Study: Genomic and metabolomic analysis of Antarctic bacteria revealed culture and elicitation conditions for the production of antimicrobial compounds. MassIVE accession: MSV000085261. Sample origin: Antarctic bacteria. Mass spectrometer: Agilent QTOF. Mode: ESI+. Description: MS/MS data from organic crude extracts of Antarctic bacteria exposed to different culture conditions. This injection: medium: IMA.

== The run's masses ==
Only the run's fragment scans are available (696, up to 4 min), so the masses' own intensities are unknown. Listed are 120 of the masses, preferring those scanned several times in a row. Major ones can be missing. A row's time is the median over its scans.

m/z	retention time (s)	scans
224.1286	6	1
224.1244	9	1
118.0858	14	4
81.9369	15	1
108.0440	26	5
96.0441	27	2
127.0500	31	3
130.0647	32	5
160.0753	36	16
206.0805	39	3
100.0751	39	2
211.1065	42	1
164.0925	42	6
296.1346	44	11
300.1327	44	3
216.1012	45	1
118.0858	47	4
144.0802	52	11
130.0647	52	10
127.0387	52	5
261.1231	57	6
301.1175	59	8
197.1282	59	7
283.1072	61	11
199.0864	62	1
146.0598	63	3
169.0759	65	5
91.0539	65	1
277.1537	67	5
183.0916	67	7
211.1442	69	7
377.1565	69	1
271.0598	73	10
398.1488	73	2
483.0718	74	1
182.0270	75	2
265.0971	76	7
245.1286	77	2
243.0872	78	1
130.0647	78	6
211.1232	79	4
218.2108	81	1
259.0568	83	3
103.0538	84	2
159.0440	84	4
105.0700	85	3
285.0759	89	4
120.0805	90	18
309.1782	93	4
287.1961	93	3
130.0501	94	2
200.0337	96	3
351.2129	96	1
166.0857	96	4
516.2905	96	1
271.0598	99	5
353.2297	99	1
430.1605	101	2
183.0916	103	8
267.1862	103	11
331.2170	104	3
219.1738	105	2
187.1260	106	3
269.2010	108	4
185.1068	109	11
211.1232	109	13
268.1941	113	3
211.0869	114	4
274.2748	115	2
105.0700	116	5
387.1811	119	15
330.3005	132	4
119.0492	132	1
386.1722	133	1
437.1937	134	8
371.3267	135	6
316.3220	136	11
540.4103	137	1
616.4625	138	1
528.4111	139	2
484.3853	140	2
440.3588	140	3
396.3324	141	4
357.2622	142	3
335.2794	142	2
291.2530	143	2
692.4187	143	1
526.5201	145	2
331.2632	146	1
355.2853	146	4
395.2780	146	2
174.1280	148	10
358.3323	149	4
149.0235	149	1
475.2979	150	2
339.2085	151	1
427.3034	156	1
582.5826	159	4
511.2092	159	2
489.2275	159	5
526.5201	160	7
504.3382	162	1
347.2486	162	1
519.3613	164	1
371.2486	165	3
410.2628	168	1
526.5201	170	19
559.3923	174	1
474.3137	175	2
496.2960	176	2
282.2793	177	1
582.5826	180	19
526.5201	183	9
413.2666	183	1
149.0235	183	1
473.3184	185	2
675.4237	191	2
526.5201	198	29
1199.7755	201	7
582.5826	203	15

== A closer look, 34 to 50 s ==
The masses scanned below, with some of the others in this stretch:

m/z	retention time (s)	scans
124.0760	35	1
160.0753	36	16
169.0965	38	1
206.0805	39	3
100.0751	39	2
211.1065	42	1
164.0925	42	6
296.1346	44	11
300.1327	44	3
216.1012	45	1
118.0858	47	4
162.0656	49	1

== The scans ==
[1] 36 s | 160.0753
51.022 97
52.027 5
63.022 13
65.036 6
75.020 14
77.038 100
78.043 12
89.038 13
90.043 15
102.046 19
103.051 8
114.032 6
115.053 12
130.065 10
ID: The ion is C10H10NO+. Confidence 1.00.
Assigned peaks: m/z 51.022 C4H3+; m/z 63.022 C5H3+; m/z 77.038 C6H5+; m/z 89.038 C7H5+; m/z 115.053 C9H7+; m/z 130.065 C9H8N+

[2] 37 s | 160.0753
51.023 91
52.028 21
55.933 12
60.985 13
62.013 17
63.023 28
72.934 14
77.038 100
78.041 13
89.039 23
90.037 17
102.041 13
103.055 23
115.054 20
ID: The ion is C10H10NO+. Confidence 1.00.
Assigned peaks: m/z 51.023 C4H3+; m/z 63.023 C5H3+; m/z 77.038 C6H5+; m/z 89.039 C7H5+; m/z 103.055 C8H7+; m/z 115.054 C9H7+

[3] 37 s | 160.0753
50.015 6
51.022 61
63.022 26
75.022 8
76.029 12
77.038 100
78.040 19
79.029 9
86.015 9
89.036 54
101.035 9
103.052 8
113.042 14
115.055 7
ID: The ion is C10H10NO+. Confidence 1.00.
Assigned peaks: m/z 51.022 C4H3+; m/z 63.022 C5H3+; m/z 77.038 C6H5+; m/z 115.055 C9H7+

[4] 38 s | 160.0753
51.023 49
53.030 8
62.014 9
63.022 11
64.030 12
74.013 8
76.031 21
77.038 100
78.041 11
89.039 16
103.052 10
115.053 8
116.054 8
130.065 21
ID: The ion is C10H10NO+. Confidence 1.00.
Assigned peaks: m/z 51.023 C4H3+; m/z 63.022 C5H3+; m/z 77.038 C6H5+; m/z 89.039 C7H5+; m/z 115.053 C9H7+; m/z 130.065 C9H8N+

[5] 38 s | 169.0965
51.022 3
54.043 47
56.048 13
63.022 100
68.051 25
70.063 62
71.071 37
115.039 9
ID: C8H13N2O2+; most likely C8H12N2O2 as [M+H]+. No structure assigned. Confidence 0.89.
Assigned peaks: m/z 63.022 C5H3+; m/z 68.051 C4H6N+; m/z 70.063 C4H8N+
Ranked candidates for C8H12N2O2 [M+H]+: 5-methyl-4-(3-methylazetidin-3-yl)oxy-1,2-oxazole, Cc1oncc1OC1(C)CNC1 0.12; C=c1[nH]c(=C(C)N(C)C)c(=O)o1 0.05; not listed 0.83

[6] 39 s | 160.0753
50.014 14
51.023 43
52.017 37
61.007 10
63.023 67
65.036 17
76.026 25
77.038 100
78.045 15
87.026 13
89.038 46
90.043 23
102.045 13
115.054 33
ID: The ion is C10H10NO+. Confidence 1.00.
Assigned peaks: m/z 51.023 C4H3+; m/z 52.017 C3H2N+; m/z 63.023 C5H3+; m/z 77.038 C6H5+; m/z 89.038 C7H5+; m/z 115.054 C9H7+

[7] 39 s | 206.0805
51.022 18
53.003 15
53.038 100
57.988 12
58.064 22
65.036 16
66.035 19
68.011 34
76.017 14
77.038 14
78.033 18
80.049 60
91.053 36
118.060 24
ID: Ion formula probably C11H12NO3+. Confidence 0.61.
Assigned peaks: m/z 51.022 C4H3+; m/z 53.003 C3HO+; m/z 53.038 C4H5+; m/z 58.064 C3H8N+; m/z 66.035 C4H4N+; m/z 68.011 C3H2NO+; m/z 77.038 C6H5+; m/z 78.033 C5H4N+; m/z 80.049 C5H6N+; m/z 91.053 C7H7+

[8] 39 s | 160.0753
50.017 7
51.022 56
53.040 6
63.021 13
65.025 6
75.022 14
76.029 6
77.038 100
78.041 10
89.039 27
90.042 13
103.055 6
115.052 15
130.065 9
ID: The ion is C10H10NO+. Confidence 1.00.
Assigned peaks: m/z 51.022 C4H3+; m/z 53.040 C4H5+; m/z 77.038 C6H5+; m/z 89.039 C7H5+; m/z 103.055 C8H7+; m/z 130.065 C9H8N+

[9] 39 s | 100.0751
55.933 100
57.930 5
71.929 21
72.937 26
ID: Ion formula probably C5H10NO+. Some main peaks are unassigned, so the spectrum may be mixed.

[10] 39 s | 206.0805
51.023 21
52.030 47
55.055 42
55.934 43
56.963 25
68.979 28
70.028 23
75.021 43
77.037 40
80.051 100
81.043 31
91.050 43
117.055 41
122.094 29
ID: C11H12NO3+; most likely C11H11NO3 as [M+H]+. No structure assigned. A better scan would help confirm this. Confidence 0.76.
Assigned peaks: m/z 51.023 C4H3+; m/z 55.055 C4H7+; m/z 70.028 C3H4NO+; m/z 80.051 C5H6N+; m/z 117.055 C5H9O3+

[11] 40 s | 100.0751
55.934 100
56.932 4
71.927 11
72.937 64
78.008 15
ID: Ion formula probably C5H10NO+. Some main peaks are unassigned, so the spectrum may be mixed.

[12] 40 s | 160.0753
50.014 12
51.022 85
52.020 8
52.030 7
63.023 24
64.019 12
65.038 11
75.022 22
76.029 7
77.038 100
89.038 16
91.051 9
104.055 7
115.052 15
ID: The ion is C10H10NO+. Confidence 1.00.
Assigned peaks: m/z 51.022 C4H3+; m/z 63.023 C5H3+; m/z 64.019 C4H2N+; m/z 65.038 C5H5+; m/z 77.038 C6H5+; m/z 89.038 C7H5+

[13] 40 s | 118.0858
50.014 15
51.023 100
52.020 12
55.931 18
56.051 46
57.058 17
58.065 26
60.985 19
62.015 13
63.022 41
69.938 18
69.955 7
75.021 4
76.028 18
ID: Ion formula probably C5H12NO2+. Confidence 0.64.
Assigned peaks: m/z 51.023 C4H3+; m/z 52.020 C3H2N+; m/z 56.051 C3H6N+; m/z 58.065 C3H8N+

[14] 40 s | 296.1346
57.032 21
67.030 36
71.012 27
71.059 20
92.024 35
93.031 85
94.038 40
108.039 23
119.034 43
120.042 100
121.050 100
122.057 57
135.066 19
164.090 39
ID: Likely N6,N6-Dimethyladenosine, CN(C)c1ncnc2c1ncn2C1OC(CO)C(O)C1O (C12H17N5O4, [M+H]+). Confidence 0.75.
Assigned peaks: m/z 67.030 C3H3N2+; m/z 71.012 C3H3O2+; m/z 71.059 C3H7N2+; m/z 92.024 C4H2N3+; m/z 94.038 C4H4N3+; m/z 164.090 C6H14NO4+
Ranked candidates for C12H17N5O4 [M+H]+: N6,N6-Dimethyladenosine, CN(C)c1ncnc2c1ncn2C1OC(CO)C(O)C1O 0.75; not listed 0.25

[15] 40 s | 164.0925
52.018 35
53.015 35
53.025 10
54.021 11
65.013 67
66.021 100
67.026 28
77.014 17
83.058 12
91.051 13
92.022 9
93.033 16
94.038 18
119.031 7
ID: Likely 6-dimethylaminopurine, CN(C)c1ncnc2nc[nH]c12 (C7H9N5, [M+H]+). Confidence 0.87.
Assigned peaks: m/z 52.018 C3H2N+; m/z 65.013 C3HN2+; m/z 77.014 C4HN2+; m/z 92.022 C4H2N3+
Ranked candidates for C7H9N5 [M+H]+: 6-dimethylaminopurine, CN(C)c1ncnc2nc[nH]c12 0.87; not listed 0.13

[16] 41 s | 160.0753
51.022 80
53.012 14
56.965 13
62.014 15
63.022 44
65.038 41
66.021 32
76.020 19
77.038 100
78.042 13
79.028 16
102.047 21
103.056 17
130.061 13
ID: The ion is C10H10NO+. Confidence 1.00.
Assigned peaks: m/z 51.022 C4H3+; m/z 63.022 C5H3+; m/z 65.038 C5H5+; m/z 77.038 C6H5+

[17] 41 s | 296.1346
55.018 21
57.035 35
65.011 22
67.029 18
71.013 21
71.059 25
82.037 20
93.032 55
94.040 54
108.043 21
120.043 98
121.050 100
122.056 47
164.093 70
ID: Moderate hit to N6,N6-Dimethyladenosine, CN(C)c1ncnc2c1ncn2C1OC(CO)C(O)C1O; C12H17N5O4 as [M+H]+. The formula is firmer than the structure. (Nucleosides, nucleotides, and analogues > Purine nucleosides).
Assigned peaks: m/z 55.018 C3H3O+; m/z 57.035 C3H5O+; m/z 67.029 C3H3N2+; m/z 71.013 C3H3O2+; m/z 71.059 C3H7N2+; m/z 93.032 C6H5O+; m/z 94.040 C4H4N3+; m/z 108.043 C6H6NO+; m/z 164.093 C7H10N5+

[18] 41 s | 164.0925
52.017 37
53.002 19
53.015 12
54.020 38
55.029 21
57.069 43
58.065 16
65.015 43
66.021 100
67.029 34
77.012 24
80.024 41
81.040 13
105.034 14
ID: C7H10N5+; most likely C7H9N5 as [M+H]+. No structure assigned. Confidence 0.79.
Assigned peaks: m/z 52.017 C3H2N+; m/z 53.015 C2HN2+; m/z 55.029 C2H3N2+; m/z 58.065 C3H8N+; m/z 67.029 C3H3N2+; m/z 77.012 C4HN2+; m/z 80.024 C3H2N3+
Ranked candidates: 3-ethyl-[1,2,4]triazolo[4,3-b]pyridazin-8-amine, CCc1nnc2c(N)ccnn12 as [M+H]+ 0.15; 3,9-dimethyladenine, Cn1cnc2c(N)nc[n+](C)c21 as [M]+ 0.09; 2-[5-(dimethylamino)-1,2,4-triazin-3-yl]acetonitrile, CN(C)c1cnnc(CC#N)n1 as [M+H]+ 0.03; not listed 0.73

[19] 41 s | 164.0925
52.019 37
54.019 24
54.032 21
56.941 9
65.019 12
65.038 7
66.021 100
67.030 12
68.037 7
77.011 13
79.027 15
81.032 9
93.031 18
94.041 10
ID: Likely 6-dimethylaminopurine, CN(C)c1ncnc2nc[nH]c12 (C7H9N5, [M+H]+). Confidence 0.83.
Assigned peaks: m/z 52.019 C3H2N+; m/z 67.030 C3H3N2+; m/z 94.041 C4H4N3+
Ranked candidates for C7H9N5 [M+H]+: 6-dimethylaminopurine, CN(C)c1ncnc2nc[nH]c12 0.83; not listed 0.17

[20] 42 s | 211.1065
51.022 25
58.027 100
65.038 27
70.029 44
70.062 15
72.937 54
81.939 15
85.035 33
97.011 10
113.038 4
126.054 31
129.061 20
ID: Ion formula probably C10H15N2O3+. A better scan would help confirm this. Confidence 0.79.
Assigned peaks: m/z 51.022 C4H3+; m/z 58.027 C2H4NO+; m/z 65.038 C5H5+; m/z 70.029 C3H4NO+; m/z 113.038 C9H5+; m/z 126.054 C6H8NO2+

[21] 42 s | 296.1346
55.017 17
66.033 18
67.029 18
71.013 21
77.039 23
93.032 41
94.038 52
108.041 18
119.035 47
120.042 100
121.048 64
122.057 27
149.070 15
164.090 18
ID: Likely N6,N6-Dimethyladenosine, CN(C)c1ncnc2c1ncn2C1OC(CO)C(O)C1O (C12H17N5O4, [M+H]+). Confidence 0.74.
Assigned peaks: m/z 55.017 C3H3O+; m/z 66.033 C4H4N+; m/z 67.029 C3H3N2+; m/z 71.013 C3H3O2+; m/z 77.039 C6H5+; m/z 93.032 C6H5O+; m/z 121.048 C4H9O4+; m/z 149.070 C8H9N2O+; m/z 164.090 C6H14NO4+
Ranked candidates for C12H17N5O4 [M+H]+: N6,N6-Dimethyladenosine, CN(C)c1ncnc2c1ncn2C1OC(CO)C(O)C1O 0.74; not listed 0.26

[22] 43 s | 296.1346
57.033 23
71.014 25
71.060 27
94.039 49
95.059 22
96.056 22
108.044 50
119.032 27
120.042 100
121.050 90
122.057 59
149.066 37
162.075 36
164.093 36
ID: Likely N6,N6-Dimethyladenosine, CN(C)c1ncnc2c1ncn2C1OC(CO)C(O)C1O (C12H17N5O4, [M+H]+). Confidence 0.79.
Assigned peaks: m/z 57.033 C3H5O+; m/z 71.014 C3H3O2+; m/z 71.060 C3H7N2+; m/z 94.039 C4H4N3+; m/z 95.059 C5H7N2+; m/z 96.056 C4H6N3+; m/z 108.044 C6H6NO+; m/z 164.093 C7H10N5+ from *n1cnc2c(N(C)C)ncnc21
Ranked candidates for C12H17N5O4 [M+H]+: N6,N6-Dimethyladenosine, CN(C)c1ncnc2c1ncn2C1OC(CO)C(O)C1O 0.79; not listed 0.21

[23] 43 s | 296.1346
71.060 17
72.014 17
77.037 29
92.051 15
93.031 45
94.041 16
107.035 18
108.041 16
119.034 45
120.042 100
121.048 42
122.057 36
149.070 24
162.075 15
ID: Likely N6,N6-Dimethyladenosine, CN(C)c1ncnc2c1ncn2C1OC(CO)C(O)C1O (C12H17N5O4, [M+H]+). Confidence 0.79.
Assigned peaks: m/z 71.060 C3H7N2+; m/z 121.048 C4H9O4+; m/z 149.070 C8H9N2O+; m/z 162.075 C6H12NO4+
Ranked candidates for C12H17N5O4 [M+H]+: N6,N6-Dimethyladenosine, CN(C)c1ncnc2c1ncn2C1OC(CO)C(O)C1O 0.79; not listed 0.21

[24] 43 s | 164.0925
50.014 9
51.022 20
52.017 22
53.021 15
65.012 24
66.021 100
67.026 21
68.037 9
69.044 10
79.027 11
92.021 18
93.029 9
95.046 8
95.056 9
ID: [M+H]+ of C7H9N5; best candidate, uncertain: 6-dimethylaminopurine, CN(C)c1ncnc2nc[nH]c12. Confidence 0.54.
Assigned peaks: m/z 51.022 C4H3+; m/z 52.017 C3H2N+; m/z 65.012 C3HN2+; m/z 69.044 C3H5N2+; m/z 79.027 C4H3N2+
Ranked candidates for C7H9N5 [M+H]+: 6-dimethylaminopurine, CN(C)c1ncnc2nc[nH]c12 0.54; not listed 0.46

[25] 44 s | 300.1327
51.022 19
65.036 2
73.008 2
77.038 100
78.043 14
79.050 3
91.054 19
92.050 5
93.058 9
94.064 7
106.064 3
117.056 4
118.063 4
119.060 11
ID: C16H18N3O3+; most likely C16H17N3O3 as [M+H]+. No structure assigned. Confidence 0.78.
Assigned peaks: m/z 51.022 C4H3+; m/z 77.038 C6H5+; m/z 91.054 C7H7+; m/z 92.050 C6H6N+; m/z 94.064 C6H8N+; m/z 119.060 C7H7N2+

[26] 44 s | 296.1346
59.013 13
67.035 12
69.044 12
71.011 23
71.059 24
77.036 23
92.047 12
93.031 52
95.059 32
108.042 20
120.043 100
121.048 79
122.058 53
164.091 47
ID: Likely N6,N6-Dimethyladenosine, CN(C)c1ncnc2c1ncn2C1OC(CO)C(O)C1O (C12H17N5O4, [M+H]+). Confidence 0.74.
Assigned peaks: m/z 59.013 C2H3O2+; m/z 69.044 C3H5N2+; m/z 71.059 C3H7N2+; m/z 95.059 C5H7N2+; m/z 121.048 C4H9O4+
Ranked candidates for C12H17N5O4 [M+H]+: N6,N6-Dimethyladenosine, CN(C)c1ncnc2c1ncn2C1OC(CO)C(O)C1O 0.74; not listed 0.26

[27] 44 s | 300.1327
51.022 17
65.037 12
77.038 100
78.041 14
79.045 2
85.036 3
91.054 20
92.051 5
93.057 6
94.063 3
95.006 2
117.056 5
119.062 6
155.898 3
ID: C16H18N3O3+; most likely C16H17N3O3 as [M+H]+. No structure assigned. Confidence 0.78.
Assigned peaks: m/z 51.022 C4H3+; m/z 65.037 C5H5+; m/z 77.038 C6H5+; m/z 91.054 C7H7+; m/z 92.051 C6H6N+; m/z 117.056 C5H9O3+

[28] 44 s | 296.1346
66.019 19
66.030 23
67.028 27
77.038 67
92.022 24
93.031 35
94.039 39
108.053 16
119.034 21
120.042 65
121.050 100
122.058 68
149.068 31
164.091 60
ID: Likely N6,N6-Dimethyladenosine, CN(C)c1ncnc2c1ncn2C1OC(CO)C(O)C1O (C12H17N5O4, [M+H]+). Confidence 0.79.
Assigned peaks: m/z 67.028 C3H3N2+; m/z 77.038 C6H5+; m/z 94.039 C4H4N3+
Ranked candidates for C12H17N5O4 [M+H]+: N6,N6-Dimethyladenosine, CN(C)c1ncnc2c1ncn2C1OC(CO)C(O)C1O 0.79; not listed 0.21

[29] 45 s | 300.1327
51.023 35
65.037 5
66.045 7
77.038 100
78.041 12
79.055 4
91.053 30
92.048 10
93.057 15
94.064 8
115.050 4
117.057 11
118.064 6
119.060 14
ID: C16H18N3O3+; most likely C16H17N3O3 as [M+H]+. No structure assigned. Confidence 0.78.
Assigned peaks: m/z 51.023 C4H3+; m/z 65.037 C5H5+; m/z 77.038 C6H5+; m/z 91.053 C7H7+; m/z 92.048 C6H6N+; m/z 94.064 C6H8N+; m/z 118.064 C8H8N+; m/z 119.060 C7H7N2+

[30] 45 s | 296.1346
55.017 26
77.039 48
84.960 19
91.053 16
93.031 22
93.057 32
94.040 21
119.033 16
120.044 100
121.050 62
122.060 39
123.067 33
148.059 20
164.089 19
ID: Likely N6,N6-Dimethyladenosine, CN(C)c1ncnc2c1ncn2C1OC(CO)C(O)C1O (C12H17N5O4, [M+H]+). A better scan would help confirm this. Confidence 0.74.
Assigned peaks: m/z 55.017 C3H3O+; m/z 77.039 C6H5+; m/z 91.053 C7H7+; m/z 94.040 C4H4N3+; m/z 120.044 C7H6NO+; m/z 122.060 C7H8NO+
Ranked candidates for C12H17N5O4 [M+H]+: N6,N6-Dimethyladenosine, CN(C)c1ncnc2c1ncn2C1OC(CO)C(O)C1O 0.74; not listed 0.26

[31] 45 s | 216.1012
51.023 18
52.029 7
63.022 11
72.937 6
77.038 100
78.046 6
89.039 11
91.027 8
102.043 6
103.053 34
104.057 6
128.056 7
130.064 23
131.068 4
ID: Ion formula probably C13H14NO2+. Confidence 0.74.
Assigned peaks: m/z 51.023 C4H3+; m/z 63.022 C5H3+; m/z 77.038 C6H5+; m/z 89.039 C7H5+; m/z 103.053 C8H7+; m/z 130.064 C9H8N+

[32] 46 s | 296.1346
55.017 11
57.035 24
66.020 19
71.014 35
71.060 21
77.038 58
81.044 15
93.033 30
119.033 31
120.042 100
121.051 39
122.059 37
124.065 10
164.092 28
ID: Likely N6,N6-Dimethyladenosine, CN(C)c1ncnc2c1ncn2C1OC(CO)C(O)C1O (C12H17N5O4, [M+H]+). Confidence 0.79.
Assigned peaks: m/z 55.017 C3H3O+; m/z 57.035 C3H5O+; m/z 71.014 C3H3O2+; m/z 71.060 C3H7N2+; m/z 77.038 C6H5+; m/z 81.044 C4H5N2+; m/z 93.033 C6H5O+; m/z 122.059 C7H8NO+; m/z 164.092 C7H10N5+ from *n1cnc2c(N(C)C)ncnc21
Ranked candidates for C12H17N5O4 [M+H]+: N6,N6-Dimethyladenosine, CN(C)c1ncnc2c1ncn2C1OC(CO)C(O)C1O 0.79; not listed 0.21

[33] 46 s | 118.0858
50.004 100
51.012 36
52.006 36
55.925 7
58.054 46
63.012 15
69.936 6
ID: The ion is C5H12NO2+. A better scan would help confirm this. Some main peaks are unassigned, so the spectrum may be mixed.

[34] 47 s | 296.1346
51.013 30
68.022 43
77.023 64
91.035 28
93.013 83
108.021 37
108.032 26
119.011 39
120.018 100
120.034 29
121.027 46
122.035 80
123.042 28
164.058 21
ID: [M+H]+ of C12H17N5O4; best candidate, uncertain: N6,N6-Dimethyladenosine, CN(C)c1ncnc2c1ncn2C1OC(CO)C(O)C1O. A better scan would help confirm this. Confidence 0.54.
Assigned peaks: m/z 77.023 C2H5O3+; m/z 121.027 C7H5O2+; m/z 122.035 C5H4N3O+
Ranked candidates for C12H17N5O4 [M+H]+: N6,N6-Dimethyladenosine, CN(C)c1ncnc2c1ncn2C1OC(CO)C(O)C1O 0.54; N(6),2'-O-dimethyladenosine, CNc1ncnc2c1ncn2C1OC(CO)C(O)C1OC 0.03; not listed 0.43

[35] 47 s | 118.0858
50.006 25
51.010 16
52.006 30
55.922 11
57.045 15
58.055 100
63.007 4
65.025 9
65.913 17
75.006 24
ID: The ion is C5H12NO2+. Some main peaks are unassigned, so the spectrum may be mixed.

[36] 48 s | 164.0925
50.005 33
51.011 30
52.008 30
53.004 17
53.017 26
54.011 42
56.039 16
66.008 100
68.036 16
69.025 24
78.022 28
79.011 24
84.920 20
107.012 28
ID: The ion is C7H10N5+. A better scan would help confirm this. Some main peaks are unassigned, so the spectrum may be mixed.

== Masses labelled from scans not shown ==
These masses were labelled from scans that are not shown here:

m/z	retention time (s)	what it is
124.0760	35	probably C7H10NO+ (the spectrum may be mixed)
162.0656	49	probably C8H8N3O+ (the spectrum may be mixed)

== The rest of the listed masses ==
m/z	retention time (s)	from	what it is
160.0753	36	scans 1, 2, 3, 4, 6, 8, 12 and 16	C10H10NO+
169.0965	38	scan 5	probably C8H12N2O2 [M+H]+
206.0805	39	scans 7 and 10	probably C11H11NO3 [M+H]+
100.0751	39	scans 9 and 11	tentatively C5H10NO+ (the spectrum may be mixed)
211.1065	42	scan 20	tentatively C10H15N2O3+
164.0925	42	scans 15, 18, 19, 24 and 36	likely 6-dimethylaminopurine, C7H9N5 [M+H]+
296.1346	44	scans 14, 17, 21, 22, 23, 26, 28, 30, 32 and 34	likely N6,N6-Dimethyladenosine, C12H17N5O4 [M+H]+
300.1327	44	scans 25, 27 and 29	probably C16H17N3O3 [M+H]+
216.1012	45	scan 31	tentatively C13H14NO2+
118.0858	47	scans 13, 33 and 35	tentatively C5H12NO2+